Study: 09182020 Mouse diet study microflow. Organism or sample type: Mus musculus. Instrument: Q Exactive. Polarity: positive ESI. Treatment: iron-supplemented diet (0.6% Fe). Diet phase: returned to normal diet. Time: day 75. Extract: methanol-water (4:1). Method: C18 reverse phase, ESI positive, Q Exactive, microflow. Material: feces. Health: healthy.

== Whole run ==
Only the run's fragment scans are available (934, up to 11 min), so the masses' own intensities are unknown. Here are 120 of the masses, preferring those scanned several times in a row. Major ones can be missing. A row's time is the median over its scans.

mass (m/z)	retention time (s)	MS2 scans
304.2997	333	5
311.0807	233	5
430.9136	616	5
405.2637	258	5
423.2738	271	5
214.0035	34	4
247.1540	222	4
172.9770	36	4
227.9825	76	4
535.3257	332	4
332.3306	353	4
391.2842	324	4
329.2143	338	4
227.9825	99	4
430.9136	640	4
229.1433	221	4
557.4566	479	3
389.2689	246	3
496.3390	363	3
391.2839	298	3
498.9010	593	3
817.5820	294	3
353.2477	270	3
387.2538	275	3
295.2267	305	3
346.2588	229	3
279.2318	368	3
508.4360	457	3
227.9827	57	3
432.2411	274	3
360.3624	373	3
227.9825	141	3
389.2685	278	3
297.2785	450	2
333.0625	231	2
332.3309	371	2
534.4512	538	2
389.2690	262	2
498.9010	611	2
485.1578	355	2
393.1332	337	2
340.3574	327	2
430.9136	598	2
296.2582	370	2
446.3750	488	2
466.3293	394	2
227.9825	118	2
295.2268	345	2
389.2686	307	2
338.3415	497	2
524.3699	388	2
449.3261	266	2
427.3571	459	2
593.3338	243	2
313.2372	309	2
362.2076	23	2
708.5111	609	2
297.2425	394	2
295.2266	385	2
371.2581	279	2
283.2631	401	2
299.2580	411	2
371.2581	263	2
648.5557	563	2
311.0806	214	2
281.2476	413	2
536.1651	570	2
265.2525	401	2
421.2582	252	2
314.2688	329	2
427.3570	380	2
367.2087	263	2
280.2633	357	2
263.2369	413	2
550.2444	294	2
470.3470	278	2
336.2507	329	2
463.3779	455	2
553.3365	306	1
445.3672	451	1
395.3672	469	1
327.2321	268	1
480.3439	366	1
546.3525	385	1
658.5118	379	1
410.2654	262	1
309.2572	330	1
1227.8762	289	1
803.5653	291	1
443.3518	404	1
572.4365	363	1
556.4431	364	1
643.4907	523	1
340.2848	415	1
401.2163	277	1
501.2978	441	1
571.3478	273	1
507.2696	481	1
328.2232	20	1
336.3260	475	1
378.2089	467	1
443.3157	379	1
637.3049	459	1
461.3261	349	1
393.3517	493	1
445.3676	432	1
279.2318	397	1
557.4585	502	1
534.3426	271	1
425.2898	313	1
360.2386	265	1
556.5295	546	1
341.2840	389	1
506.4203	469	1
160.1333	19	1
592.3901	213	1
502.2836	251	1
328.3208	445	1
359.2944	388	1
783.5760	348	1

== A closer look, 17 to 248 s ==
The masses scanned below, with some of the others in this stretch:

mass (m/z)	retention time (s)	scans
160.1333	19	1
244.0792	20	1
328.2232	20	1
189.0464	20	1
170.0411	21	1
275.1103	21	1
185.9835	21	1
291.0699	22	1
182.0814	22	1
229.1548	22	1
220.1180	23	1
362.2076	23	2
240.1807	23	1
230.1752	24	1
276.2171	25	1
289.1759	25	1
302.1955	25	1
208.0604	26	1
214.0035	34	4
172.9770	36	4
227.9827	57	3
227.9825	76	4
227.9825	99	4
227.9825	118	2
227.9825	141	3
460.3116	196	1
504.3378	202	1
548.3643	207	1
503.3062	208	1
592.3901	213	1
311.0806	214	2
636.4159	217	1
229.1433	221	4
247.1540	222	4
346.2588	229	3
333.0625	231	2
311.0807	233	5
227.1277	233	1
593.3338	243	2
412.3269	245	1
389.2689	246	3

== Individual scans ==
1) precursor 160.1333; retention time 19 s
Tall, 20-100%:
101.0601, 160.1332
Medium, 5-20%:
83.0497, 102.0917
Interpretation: Assigned product ions: 102.0917 C5H12NO+, 101.0601 C5H9O2+, 83.0497 C5H7O+. Ion formula C8H18NO2+; adduct and structure open. (p = 1.00)

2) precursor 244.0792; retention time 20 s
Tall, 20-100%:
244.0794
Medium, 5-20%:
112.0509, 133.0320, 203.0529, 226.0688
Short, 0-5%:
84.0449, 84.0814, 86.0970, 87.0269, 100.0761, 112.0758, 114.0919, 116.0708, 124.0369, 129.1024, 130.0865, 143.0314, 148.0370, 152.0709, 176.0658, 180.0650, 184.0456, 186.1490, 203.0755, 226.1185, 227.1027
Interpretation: Assigned product ions: 226.0688 C8H13NNaO5+, 203.0529 C6H12NaO6+, 86.0970 C5H12N+, 84.0814 C5H10N+. Likely formula C8H15NO6 ([M+Na]+, ion C8H15NNaO6+). (p = 0.96). Likely class: Organooxygen compounds.
Chance of each structure for C8H15NO6 [M+Na]+: N-Acetyl-D-Mannosamine, CC(=O)NC(C=O)C(O)C(O)C(O)CO (23%); N-acetylglucosamine, CC(=O)NC1C(O)OC(CO)C(O)C1O (5%); none of these (72%)

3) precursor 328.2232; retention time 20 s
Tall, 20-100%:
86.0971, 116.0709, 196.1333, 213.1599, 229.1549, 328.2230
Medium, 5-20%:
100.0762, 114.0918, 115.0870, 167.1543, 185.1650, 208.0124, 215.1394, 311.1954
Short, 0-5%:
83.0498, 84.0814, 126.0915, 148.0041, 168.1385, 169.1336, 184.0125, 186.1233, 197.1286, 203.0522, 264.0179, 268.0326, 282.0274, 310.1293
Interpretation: Fragment formulas: 213.1599 C11H21N2O2+, 196.1333 C11H18NO2+, 116.0709 C5H10NO2+. Likely formula C16H29N3O4 ([M+H]+, ion C16H30N3O4+). (p = 0.95). Likely class: Carboxylic acids and derivatives.
Chance of each structure for C16H29N3O4 [M+H]+: Val-Leu-Pro, CC(C)CC(NC(=O)C(N)C(C)C)C(=O)N1CCCC1C(=O)O (15%); Val-Ile-Pro, CCC(C)C(NC(=O)C(N)C(C)C)C(=O)N1CCCC1C(=O)O (10%); Ile-Val-Pro, CCC(C)C(N)C(=O)NC(C(=O)N1CCCC1C(=O)O)C(C)C (5%); Leu-Val-Pro, CC(C)CC(N)C(=O)NC(C(=O)N1CCCC1C(=O)O)C(C)C (5%); none of these (65%)

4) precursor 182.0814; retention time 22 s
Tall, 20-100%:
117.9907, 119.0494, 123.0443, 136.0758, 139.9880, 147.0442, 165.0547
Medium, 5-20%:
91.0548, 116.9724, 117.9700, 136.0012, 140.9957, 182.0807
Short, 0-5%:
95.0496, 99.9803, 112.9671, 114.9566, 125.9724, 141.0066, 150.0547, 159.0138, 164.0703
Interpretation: Losses from the precursor: NH3 to 165.0547, H2O + NH3 to 147.0442, CH2O2 to 136.0758. Likely Tyrosine, NC(Cc1ccc(O)cc1)C(=O)O (C9H11NO3, [M+H]+). (p = 0.77).
Chance of each structure for C9H11NO3 [M+H]+: Tyrosine, NC(Cc1ccc(O)cc1)C(=O)O (77%); none of these (23%)

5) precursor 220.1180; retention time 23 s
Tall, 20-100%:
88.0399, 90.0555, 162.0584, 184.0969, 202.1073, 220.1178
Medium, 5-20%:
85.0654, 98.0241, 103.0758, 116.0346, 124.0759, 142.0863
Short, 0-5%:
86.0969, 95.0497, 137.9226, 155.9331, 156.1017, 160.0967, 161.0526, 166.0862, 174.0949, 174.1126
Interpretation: Peaks explained: 202.1073 C9H16NO4+, 184.0969 C9H14NO3+, 116.0346 C4H6NO3+, 90.0555 C3H8NO2+. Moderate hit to pantothenic acid, CC(C)(CO)C(O)C(=O)NCCC(=O)O; C9H17NO5 as [M+H]+. The formula is firmer than the structure. Compound class: Organooxygen compounds.

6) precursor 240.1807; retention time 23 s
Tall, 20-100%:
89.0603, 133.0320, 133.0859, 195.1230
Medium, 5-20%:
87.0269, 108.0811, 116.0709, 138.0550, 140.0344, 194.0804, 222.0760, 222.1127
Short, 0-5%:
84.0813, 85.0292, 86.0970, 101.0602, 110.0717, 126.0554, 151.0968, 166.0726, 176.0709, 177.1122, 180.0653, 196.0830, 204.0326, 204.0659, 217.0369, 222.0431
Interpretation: Losses from the precursor: C2H7N to 195.1230. Best ion formula, uncertain: C10H26NO5+. The call may need more than this one scan.

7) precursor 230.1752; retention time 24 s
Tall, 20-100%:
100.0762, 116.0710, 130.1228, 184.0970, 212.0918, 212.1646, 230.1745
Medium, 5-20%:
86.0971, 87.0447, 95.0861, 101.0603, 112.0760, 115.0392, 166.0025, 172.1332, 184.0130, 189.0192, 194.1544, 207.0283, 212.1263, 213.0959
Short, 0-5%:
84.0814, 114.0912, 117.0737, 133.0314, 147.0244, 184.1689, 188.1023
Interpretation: Losses from the precursor: H2O to 212.1646. Peaks explained: 212.1646 C12H22NO2+, 130.1228 C7H16NO+, 116.0710 C5H10NO2+, 100.0762 C5H10NO+. Best ion formula, uncertain: C12H24NO3+. (p = 0.53)

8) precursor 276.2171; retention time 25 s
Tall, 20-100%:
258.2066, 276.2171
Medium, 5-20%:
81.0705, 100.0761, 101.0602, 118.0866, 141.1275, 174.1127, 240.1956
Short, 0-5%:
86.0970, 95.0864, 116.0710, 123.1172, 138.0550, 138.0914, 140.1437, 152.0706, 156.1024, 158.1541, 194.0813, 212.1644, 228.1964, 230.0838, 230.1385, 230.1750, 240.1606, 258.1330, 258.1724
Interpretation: Peaks explained: 258.2066 C14H28NO3+, 174.1127 C8H16NO3+, 141.1275 C9H17O+, 101.0602 C5H9O2+, 100.0761 C5H10NO+, 81.0705 C6H9+. Likely formula C14H29NO4 ([M+H]+, ion C14H30NO4+). (p = 0.92)

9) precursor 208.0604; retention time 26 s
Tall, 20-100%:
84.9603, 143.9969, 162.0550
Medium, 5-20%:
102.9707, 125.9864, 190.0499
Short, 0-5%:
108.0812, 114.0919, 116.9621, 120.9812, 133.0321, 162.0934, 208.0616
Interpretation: Losses from the precursor: CH2O2 to 162.0550. Assigned ions: 190.0499 C10H8NO3+, 162.0550 C9H8NO2+. Likely formula C10H9NO4 ([M+H]+, ion C10H10NO4+). Much of the strong signal is not assigned to this ion.

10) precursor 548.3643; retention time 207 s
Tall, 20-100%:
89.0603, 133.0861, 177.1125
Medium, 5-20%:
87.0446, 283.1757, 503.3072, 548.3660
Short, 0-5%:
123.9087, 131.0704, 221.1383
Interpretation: Assigned ions: 133.0861 C6H13O3+, 89.0603 C4H9O2+. Likely formula C24H50O12 ([M+NH4]+, ion C24H54NO12+). (p = 0.94). Likely class: Organooxygen compounds.
Chance of each structure for C24H50O12 [M+NH4]+: CCOCCOCCOCCOCCOCCOCCOCCOCCOCCOCCOCCO (in silico) (13%); none of these (87%)

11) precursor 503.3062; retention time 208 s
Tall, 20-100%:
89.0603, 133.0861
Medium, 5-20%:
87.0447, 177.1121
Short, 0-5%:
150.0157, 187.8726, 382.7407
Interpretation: Peaks explained: 177.1121 C8H17O4+, 133.0861 C6H13O3+, 89.0603 C4H9O2+. C22H46O12, seen as [M+H]+; assigned to undecaethylene glycol, OCCOCCOCCOCCOCCOCCOCCOCCOCCOCCOCCO. (p = 0.94). Likely class: Organooxygen compounds.
Chance of each structure for C22H46O12 [M+H]+: undecaethylene glycol, OCCOCCOCCOCCOCCOCCOCCOCCOCCOCCOCCO (94%); none of these (6%)

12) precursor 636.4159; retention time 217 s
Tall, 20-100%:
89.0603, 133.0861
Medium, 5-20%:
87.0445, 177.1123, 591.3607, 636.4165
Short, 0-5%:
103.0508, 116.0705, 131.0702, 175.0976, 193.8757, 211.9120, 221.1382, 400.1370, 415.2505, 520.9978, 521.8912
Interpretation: Assigned ions: 177.1123 C8H17O4+, 133.0861 C6H13O3+, 89.0603 C4H9O2+. Likely formula C28H58O14 ([M+NH4]+, ion C28H62NO14+). (p = 0.93). Likely class: Organooxygen compounds.
Chance of each structure for C28H58O14 [M+NH4]+: CCOCCOCCOCCOCCOCCOCCOCCOCCOCCOCCOCCOCCOCCO (19%); OCCOCCOCCOCCOCCOCCOCCCCOCCOCCOCCOCCOCCOCCO (in silico) (13%); none of these (68%)

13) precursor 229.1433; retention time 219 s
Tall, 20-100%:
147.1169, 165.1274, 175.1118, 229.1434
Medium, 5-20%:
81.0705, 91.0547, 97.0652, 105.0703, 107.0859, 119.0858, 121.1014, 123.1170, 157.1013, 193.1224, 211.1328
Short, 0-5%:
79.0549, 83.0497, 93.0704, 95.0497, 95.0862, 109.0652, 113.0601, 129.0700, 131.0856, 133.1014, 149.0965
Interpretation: Tentative: FA 12:2;O2 (C12H20O4, [M+H]+). Belongs to fatty acid.

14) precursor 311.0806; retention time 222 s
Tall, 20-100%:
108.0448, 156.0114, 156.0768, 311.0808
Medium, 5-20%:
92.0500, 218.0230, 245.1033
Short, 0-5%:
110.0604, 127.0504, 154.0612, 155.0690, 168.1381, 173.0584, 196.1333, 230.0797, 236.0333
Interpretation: Assigned product ions: 245.1033 C12H13N4O2+, 156.0768 C6H10N3O2+, 156.0114 C6H6NO2S+, 108.0448 C6H6NO+. Putatively Sulfadimethoxine (C12H14N4O4S, [M+H]+): COc1cc(NS(=O)(=O)c2ccc(N)cc2)nc(OC)n1 Isomers are not excluded. (Benzenoids > Benzene and substituted derivatives)

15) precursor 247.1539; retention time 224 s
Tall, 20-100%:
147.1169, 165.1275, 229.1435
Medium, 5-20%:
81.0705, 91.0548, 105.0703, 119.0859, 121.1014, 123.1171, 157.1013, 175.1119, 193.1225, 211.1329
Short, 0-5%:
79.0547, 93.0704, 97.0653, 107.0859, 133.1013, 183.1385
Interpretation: Assigned ions: 229.1435 C12H21O4+, 211.1329 C12H19O3+, 193.1225 C12H17O2+, 175.1119 C12H15O+, 165.1275 C11H17O+, 147.1169 C11H15+. Likely formula C12H22O5 ([M+H]+, ion C12H23O5+). (p = 1.00).
Chance of each structure for C12H22O5 [M+H]+: 3-hydroxydodecanedioic acid, O=C(O)CCCCCCCCC(O)CC(=O)O (43%); 6-hydroxydodecanedioic acid, O=C(O)CCCCCC(O)CCCCC(=O)O (8%); 5-hydroxydodecanedioic acid, O=C(O)CCCCCCC(O)CCCC(=O)O (5%); none of these (44%)

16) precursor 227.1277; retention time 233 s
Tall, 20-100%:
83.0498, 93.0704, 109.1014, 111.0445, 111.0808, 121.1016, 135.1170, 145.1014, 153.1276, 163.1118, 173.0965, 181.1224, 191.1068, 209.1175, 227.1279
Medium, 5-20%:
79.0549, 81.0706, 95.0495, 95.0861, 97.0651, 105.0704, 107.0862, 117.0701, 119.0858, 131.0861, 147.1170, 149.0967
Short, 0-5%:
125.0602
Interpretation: Fragments: 191.1068 C12H15O2+, 181.1224 C11H17O2+, 163.1118 C11H15O+, 153.1276 C10H17O+, 135.1170 C10H15+, 111.0445 C6H7O2+. Likely formula C12H18O4 ([M+H]+, ion C12H19O4+). (p = 0.85)

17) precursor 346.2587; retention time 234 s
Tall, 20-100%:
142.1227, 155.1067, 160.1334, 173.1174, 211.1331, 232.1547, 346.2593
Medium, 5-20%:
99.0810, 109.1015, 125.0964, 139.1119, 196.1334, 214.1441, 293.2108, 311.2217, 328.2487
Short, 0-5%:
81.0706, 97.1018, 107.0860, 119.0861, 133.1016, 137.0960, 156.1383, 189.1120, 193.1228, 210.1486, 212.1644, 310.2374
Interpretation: Fragments: 173.1174 C9H17O3+, 160.1334 C8H18NO2+. Likely formula C18H35NO5 ([M+H]+, ion C18H36NO5+). (p = 0.89)

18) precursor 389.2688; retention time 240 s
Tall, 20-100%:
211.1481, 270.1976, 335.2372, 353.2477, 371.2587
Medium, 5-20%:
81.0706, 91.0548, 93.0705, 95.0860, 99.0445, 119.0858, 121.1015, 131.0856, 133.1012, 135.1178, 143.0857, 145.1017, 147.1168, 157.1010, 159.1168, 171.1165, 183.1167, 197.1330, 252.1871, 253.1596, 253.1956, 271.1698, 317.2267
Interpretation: Assigned product ions: 371.2587 C24H35O3+, 353.2477 C24H33O2+, 211.1481 C16H19+. Ion formula C24H37O4+; adduct and structure open. (p = 1.00) Likely class: Steroids and steroid derivatives.

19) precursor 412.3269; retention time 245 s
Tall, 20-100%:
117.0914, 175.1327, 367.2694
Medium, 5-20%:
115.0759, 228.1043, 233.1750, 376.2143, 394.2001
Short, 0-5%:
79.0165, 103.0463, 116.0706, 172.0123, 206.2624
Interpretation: Losses from the precursor: C2H7N to 367.2694. Peaks explained: 367.2694 C18H39O7+, 175.1327 C9H19O3+, 117.0914 C6H13O2+. Best ion formula, uncertain: C20H46NO7+. (p = 0.59).
Chance of each structure for C20H42O7 [M+NH4]+: CCOCC(C)OCC(C)OCC(C)OCC(C)OCC(C)OCC(C)O (32%); CCOC(C)COC(C)COC(C)COC(C)COC(C)COC(C)CO (15%); none of these (53%)

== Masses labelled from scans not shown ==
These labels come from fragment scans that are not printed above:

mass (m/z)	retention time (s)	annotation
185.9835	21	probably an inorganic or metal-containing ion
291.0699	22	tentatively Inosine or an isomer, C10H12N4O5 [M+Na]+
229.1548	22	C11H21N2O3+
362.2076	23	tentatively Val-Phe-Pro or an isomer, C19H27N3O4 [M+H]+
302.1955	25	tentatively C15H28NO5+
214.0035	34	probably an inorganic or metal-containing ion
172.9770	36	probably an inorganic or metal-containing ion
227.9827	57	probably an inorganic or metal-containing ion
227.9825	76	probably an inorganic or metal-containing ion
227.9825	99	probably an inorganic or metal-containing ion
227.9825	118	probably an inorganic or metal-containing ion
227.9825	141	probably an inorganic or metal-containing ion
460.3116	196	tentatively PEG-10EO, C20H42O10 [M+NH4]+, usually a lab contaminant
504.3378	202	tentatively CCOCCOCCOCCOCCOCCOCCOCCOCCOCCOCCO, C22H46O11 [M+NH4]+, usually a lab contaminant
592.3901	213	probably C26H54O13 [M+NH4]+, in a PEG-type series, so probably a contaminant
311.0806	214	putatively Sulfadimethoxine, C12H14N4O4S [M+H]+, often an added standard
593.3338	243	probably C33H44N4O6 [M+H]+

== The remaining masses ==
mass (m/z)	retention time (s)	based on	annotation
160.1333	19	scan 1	C8H18NO2+
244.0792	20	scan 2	probably C8H15NO6 [M+Na]+
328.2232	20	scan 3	probably C16H29N3O4 [M+H]+
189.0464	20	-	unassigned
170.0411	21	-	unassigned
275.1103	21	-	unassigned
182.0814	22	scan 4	likely Tyrosine, C9H11NO3 [M+H]+
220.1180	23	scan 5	tentatively pantothenic acid or an isomer, C9H17NO5 [M+H]+
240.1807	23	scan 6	tentatively C10H26NO5+
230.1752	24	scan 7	tentatively C12H24NO3+
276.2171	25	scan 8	probably C14H29NO4 [M+H]+
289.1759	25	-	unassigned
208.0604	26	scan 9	probably C10H9NO4 [M+H]+ (the spectrum may be mixed)
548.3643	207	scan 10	probably C24H50O12 [M+NH4]+, in a PEG-type series, so probably a contaminant
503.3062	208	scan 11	undecaethylene glycol, C22H46O12 [M+H]+, usually a lab contaminant
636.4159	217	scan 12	probably C28H58O14 [M+NH4]+, in a PEG-type series, so probably a contaminant
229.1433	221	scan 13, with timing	tentatively FA 12:2;O2 or an isomer, C12H20O4 [M+H]+, though it may just be [M+H-H2O]+ of the molecule that gives 247.1540 (C12H22O5)
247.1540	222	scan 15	probably C12H22O5 [M+H]+
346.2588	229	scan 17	probably C18H35NO5 [M+H]+
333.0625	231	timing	probably [M+Na]+ of the molecule that gives 311.0807 (putatively Sulfadimethoxine), often an added standard
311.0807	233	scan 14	putatively Sulfadimethoxine, C12H14N4O4S [M+H]+, often an added standard
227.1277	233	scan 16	probably C12H18O4 [M+H]+
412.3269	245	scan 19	tentatively C20H46NO7+
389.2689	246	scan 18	C24H37O4+

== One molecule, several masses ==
- At 233 s, 2 masses probably come from one molecule, putatively Sulfadimethoxine (C12H14N4O4S), often an added standard: 311.0807 [M+H]+ and 333.0625 [M+Na]+.